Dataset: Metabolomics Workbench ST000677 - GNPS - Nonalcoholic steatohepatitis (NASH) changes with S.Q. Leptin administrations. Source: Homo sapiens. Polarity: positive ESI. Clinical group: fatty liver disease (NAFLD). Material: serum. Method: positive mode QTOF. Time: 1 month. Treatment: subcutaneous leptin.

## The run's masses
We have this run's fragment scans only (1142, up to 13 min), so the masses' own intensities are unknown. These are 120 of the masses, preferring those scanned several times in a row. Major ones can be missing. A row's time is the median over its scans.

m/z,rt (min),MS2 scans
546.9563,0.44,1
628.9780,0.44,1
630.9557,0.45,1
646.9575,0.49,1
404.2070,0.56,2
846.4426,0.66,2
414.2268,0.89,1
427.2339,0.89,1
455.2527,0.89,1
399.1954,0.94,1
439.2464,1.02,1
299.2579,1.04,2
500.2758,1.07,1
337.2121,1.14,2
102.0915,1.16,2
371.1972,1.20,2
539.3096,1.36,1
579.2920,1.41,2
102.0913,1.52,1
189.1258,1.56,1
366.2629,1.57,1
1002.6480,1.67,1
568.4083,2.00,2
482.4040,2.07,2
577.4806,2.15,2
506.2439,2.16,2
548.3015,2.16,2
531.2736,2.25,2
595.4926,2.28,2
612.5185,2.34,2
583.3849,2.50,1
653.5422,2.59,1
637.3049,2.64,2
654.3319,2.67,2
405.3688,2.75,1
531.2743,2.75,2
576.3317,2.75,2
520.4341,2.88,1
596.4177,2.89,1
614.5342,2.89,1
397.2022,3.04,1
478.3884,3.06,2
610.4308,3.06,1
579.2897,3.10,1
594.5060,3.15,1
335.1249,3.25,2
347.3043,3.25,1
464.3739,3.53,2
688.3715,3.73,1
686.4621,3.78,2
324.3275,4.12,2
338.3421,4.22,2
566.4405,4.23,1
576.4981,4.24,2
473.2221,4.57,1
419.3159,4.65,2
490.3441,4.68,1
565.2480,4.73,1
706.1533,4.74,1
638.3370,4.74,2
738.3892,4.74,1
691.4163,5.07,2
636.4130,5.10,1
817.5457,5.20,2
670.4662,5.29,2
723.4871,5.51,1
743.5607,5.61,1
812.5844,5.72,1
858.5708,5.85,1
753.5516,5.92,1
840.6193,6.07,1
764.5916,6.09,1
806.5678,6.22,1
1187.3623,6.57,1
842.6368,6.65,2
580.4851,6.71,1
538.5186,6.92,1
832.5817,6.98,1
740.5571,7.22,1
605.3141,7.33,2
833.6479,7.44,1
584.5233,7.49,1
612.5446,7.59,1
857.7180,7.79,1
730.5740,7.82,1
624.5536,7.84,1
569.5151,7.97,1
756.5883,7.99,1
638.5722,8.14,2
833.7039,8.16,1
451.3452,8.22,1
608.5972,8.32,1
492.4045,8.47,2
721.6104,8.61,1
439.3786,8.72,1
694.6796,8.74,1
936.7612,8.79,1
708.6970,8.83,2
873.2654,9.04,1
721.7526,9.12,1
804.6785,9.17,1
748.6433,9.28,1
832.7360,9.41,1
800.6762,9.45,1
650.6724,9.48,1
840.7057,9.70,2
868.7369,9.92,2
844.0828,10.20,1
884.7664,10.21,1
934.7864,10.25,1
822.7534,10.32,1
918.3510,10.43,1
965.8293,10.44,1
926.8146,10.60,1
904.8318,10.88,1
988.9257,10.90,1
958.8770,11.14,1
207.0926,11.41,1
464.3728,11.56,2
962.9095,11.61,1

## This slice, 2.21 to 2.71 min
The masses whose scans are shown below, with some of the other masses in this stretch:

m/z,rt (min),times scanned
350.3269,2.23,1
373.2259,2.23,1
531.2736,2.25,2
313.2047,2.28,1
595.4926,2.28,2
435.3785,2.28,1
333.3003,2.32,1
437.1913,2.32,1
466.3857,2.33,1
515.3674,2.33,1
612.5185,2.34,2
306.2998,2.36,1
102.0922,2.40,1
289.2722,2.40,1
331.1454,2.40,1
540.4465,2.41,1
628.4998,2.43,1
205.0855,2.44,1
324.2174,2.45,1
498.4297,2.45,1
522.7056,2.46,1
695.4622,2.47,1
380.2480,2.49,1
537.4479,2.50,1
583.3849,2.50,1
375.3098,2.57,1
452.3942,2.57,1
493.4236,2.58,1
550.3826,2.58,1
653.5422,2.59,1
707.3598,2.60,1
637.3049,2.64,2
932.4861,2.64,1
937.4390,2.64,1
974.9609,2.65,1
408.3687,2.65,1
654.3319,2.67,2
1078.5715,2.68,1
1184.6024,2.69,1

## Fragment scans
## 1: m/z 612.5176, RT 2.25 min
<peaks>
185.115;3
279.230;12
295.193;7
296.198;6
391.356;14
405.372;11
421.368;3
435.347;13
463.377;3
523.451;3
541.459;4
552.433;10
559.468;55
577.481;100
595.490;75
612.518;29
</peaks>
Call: Likely formula C36H66O6 ([M+NH4]+, ion C36H70NO6+).
Fragment ions: 612.518: C36H70NO6+ (precursor); 595.490: C36H67O6+ loss of NH3; 577.481: C36H65O5+ loss of H2O + NH3; 405.372: C27H49O2+; 391.356: C26H47O2+; 279.230: C18H31O2+

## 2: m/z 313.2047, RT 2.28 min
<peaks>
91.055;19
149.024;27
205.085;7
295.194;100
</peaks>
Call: Losses from the precursor: H2O to 295.194. Small ions: 91.055 C7H7+. Commonly read as 91.055 (benzyl or tropylium), though other structures fit.

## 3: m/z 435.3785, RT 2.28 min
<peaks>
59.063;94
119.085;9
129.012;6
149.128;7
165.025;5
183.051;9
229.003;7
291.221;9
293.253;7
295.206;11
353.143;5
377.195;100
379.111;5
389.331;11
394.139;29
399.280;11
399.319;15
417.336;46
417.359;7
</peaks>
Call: Small ions: 149.128 C6H17N2O2+, 119.085 C9H11+.

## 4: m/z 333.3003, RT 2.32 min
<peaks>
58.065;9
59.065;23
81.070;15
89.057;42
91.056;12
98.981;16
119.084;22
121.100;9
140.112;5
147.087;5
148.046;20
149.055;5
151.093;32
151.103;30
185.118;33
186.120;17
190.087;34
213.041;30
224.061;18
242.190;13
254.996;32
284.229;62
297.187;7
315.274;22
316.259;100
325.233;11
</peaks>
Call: Best ion formula, uncertain: C19H41O4+. This scan alone may not settle the call.

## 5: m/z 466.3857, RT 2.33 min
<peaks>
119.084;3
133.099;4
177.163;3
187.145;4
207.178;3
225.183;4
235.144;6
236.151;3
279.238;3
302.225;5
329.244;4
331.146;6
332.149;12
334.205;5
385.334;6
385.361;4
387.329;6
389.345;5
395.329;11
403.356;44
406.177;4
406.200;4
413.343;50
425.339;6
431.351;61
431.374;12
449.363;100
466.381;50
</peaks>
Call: A weak lead: FA 28:4;O2, C28H48O4, [M+NH4]+.
Fragment ions: 449.363: C28H49O4+ loss of NH3; 431.374: C28H49NO2+•; 431.351: C28H47O3+ loss of H2O + NH3; 413.343: C28H45O2+ loss of 2 H2O + NH3; 403.356: C27H47O2+ loss of CH5NO2; 395.329: C28H43O+

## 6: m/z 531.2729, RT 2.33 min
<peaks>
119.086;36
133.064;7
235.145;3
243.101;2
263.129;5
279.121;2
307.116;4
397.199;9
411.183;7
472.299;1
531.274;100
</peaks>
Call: Best ion formula, uncertain: C33H39O6+. This ion alone may not settle the call.
Fragment ions: 531.274: C33H39O6+ (precursor); 411.183: C24H27O6+ loss of C9H12; 397.199: C24H29O5+ loss of C9H10O; 307.116: C16H19O6+; 279.121: C15H19O5+; 263.129: C15H19O4+; 243.101: C15H15O3+; 133.064: C9H9O+; 119.086: C9H11+

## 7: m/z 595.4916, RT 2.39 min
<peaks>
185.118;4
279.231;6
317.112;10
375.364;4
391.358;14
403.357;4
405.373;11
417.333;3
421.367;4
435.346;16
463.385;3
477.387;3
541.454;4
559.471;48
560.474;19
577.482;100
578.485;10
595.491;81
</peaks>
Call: Comes out with scan 1, and the two masses fit one molecule, C36H66O6, as [M+NH4]+ there and [M+H]+ here. That would make the ion C36H67O6+.
Fragment ions: 595.491: C36H67O6+ (precursor); 577.482: C36H65O5+ loss of H2O; 559.471: C36H63O4+ loss of 2 H2O; 435.346: C27H47O4+ loss of C9H20O2; 405.373: C27H49O2+ loss of C9H18O4; 391.358: C26H47O2+; 279.231: C18H31O2+

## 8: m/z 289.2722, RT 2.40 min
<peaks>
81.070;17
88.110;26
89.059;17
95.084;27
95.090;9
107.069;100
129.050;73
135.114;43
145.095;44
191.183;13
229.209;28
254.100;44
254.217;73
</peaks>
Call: Best ion formula, uncertain: C17H37O3+. This scan alone may not settle the call.

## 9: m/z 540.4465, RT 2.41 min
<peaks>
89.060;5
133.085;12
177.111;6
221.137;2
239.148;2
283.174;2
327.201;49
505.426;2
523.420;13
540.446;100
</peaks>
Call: Likely formula C28H58O8 ([M+NH4]+, ion C28H62NO8+).
Ranked candidates for C28H58O8 [M+NH4]+: CCCCCCCCCCCCCCOCCOCCOCCOCCOCCOCCOCCO: 26%; CCCCCCCCCCCCC(C)OCCOCCOCCOCCOCCOCCOCCO (in silico): 6%; something else: 68%
Fragment ions: 540.446: C28H62NO8+ (precursor); 523.420: C28H59O8+ loss of NH3; 327.201: C14H31O8+; 283.174: C12H27O7+

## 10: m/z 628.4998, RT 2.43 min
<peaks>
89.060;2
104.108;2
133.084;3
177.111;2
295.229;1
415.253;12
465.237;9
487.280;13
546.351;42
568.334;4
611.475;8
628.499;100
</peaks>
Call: Best ion formula, uncertain: C32H70NO10+.

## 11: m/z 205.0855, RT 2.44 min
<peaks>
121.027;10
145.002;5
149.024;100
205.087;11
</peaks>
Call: Likely Monobutyl phthalate, CCCCOC(=O)c1ccccc1C(=O)O or a close isomer (C12H14O4, [M+H-H2O]+). Likely class: Benzene and substituted derivatives.
Ranked candidates for C12H14O4 [M+H-H2O]+: Monobutyl phthalate, CCCCOC(=O)c1ccccc1C(=O)O: 38%; something else: 62%
Fragment ions: 205.087: C12H13O3+ (precursor); 149.024: C8H5O3+ loss of C4H8

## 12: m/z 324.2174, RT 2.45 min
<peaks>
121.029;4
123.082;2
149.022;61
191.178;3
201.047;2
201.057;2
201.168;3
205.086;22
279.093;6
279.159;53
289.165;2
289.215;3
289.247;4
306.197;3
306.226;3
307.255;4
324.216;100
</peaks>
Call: The ion is C18H30NO4+. This scan alone may not settle the call.

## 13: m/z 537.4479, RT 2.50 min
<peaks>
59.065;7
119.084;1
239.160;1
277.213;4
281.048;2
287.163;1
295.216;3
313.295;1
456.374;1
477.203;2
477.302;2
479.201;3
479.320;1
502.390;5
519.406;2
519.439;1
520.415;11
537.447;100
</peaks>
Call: The ion is C28H61N2O7+. This ion alone may not settle the call.

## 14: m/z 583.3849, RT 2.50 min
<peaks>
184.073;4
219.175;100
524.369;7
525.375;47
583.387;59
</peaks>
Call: Best ion formula, uncertain: C33H51N4O5+.
Ranked candidates for C33H47N3O5 [M+NH4]+: CC(C)(C)c1cc(Cn2c(=O)[nH]c(=O)n(Cc3cc(C(C)(C)C)c(O)c(C(C)(C)C)c3)c2=O)cc(C(C)(C)C)c1O: 46%; something else: 54%
Fragment ions: 583.387: C33H51N4O5+ (precursor); 219.175: C15H23O+

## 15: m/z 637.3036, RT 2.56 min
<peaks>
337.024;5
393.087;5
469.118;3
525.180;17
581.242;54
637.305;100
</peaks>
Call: Best ion formula, uncertain: C33H51O8P2+. This ion alone may not settle the call.
Fragment ions: 637.305: C33H51O8P2+ (precursor); 581.242: C29H43O8P2+ loss of C4H8; 525.180: C25H35O8P2+ loss of C8H16; 469.118: C21H27O8P2+ loss of C12H24; 393.087: C15H23O8P2+; 337.024: C11H15O8P2+

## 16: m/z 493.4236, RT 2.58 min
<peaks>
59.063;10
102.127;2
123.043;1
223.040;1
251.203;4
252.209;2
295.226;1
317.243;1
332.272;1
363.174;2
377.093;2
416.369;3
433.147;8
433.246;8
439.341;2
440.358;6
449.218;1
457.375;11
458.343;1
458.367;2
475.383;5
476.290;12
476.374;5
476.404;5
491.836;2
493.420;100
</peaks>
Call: Best ion formula, uncertain: C26H57N2O6+. This ion alone may not settle the call.

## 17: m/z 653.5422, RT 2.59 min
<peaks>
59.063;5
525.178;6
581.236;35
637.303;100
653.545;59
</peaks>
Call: Best ion formula, uncertain: C38H73N2O6+. This ion alone may not settle the call. Much of the strong signal is not assigned to this ion.

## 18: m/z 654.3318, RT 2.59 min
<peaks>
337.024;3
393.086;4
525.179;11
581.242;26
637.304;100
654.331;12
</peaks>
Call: [M+NH4]+ of C33H50O8P2; best candidate, uncertain: CC(C)(C)c1ccc(OP2(=O)OCC3(CO2)COP(=O)(Oc2ccc(C(C)(C)C)cc2C(C)(C)C)OC3)c(C(C)(C)C)c1.
Ranked candidates for C33H50O8P2 [M+NH4]+: CC(C)(C)c1ccc(OP2(=O)OCC3(CO2)COP(=O)(Oc2ccc(C(C)(C)C)cc2C(C)(C)C)OC3)c(C(C)(C)C)c1: 63%; something else: 37%
Fragment ions: 654.331: C33H54NO8P2+ (precursor); 637.304: C33H51O8P2+ loss of NH3; 581.242: C29H43O8P2+ loss of C4H11N; 525.179: C25H35O8P2+ loss of C8H19N; 393.086: C15H23O8P2+

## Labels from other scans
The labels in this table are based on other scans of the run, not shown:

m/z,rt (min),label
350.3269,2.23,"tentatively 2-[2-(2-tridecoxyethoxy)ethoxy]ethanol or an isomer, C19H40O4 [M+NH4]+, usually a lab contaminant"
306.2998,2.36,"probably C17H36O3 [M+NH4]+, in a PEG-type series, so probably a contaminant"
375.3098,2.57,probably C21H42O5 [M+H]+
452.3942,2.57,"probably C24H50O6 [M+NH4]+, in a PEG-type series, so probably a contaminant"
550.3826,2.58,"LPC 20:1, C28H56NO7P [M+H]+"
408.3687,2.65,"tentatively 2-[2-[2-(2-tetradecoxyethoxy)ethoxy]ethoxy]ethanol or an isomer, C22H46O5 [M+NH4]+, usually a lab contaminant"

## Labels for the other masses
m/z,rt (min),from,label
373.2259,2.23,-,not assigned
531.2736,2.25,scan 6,tentatively C33H39O6+
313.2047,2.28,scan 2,not assigned
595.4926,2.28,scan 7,probably C36H66O6 [M+H]+
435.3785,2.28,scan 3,not assigned
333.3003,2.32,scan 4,tentatively C19H41O4+
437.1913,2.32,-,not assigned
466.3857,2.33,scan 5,"tentatively FA 28:4;O2, C28H48O4 [M+NH4]+"
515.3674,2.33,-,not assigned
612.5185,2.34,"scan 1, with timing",probably [M+NH4]+ of the molecule that gives 595.4926 (C36H66O6)
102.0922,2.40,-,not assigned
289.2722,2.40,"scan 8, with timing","probably [M+H]+ of the molecule that gives 306.2998 (C17H36O3), in a PEG-type series, so probably a contaminant"
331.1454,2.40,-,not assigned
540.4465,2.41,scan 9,"probably C28H58O8 [M+NH4]+, in a PEG-type series, so probably a contaminant"
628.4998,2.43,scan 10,tentatively C32H70NO10+
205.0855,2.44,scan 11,"likely Monobutyl phthalate or an isomer, C12H14O4 [M+H-H2O]+, usually a lab contaminant"
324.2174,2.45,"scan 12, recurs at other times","probably C18H30NO4+ (perhaps background, or a peak's tail)"
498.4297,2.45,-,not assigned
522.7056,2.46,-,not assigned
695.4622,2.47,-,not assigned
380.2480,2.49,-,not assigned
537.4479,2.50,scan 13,probably C28H61N2O7+
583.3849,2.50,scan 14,tentatively C33H51N4O5+
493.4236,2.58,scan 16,tentatively C26H57N2O6+
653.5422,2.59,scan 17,tentatively C38H73N2O6+ (the spectrum may be mixed)
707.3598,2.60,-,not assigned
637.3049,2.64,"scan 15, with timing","probably [M+H]+ of the molecule that gives 654.3319 (C33H50O8P2), usually a lab contaminant"
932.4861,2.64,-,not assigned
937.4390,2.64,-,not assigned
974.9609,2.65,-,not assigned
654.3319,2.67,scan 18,"tentatively CC(C)(C)c1ccc(OP2(=O)OCC3(CO2)COP(=O)(Oc2ccc(C(C)(C)C)cc2C(C)(C)C)OC3)c(C(C)(C)C)c1, C33H50O8P2 [M+NH4]+, usually a lab contaminant"
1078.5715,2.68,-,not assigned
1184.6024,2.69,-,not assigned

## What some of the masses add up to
- At 2.28 min, 2 masses probably come from one molecule, C36H66O6: 595.4926 [M+H]+ and 612.5185 [M+NH4]+.
- At 2.36 min, 2 masses probably come from one molecule, C17H36O3, in a PEG-type series, so probably a contaminant: 306.2998 [M+NH4]+ and 289.2722 [M+H]+.
- At 2.67 min, 2 masses probably come from one molecule, tentatively CC(C)(C)c1ccc(OP2(=O)OCC3(CO2)COP(=O)(Oc2ccc(C(C)(C)C)cc2C(C)(C)C)OC3)c(C(C)(C)C)c1 (C33H50O8P2), usually a lab contaminant: 654.3319 [M+NH4]+ and 637.3049 [M+H]+.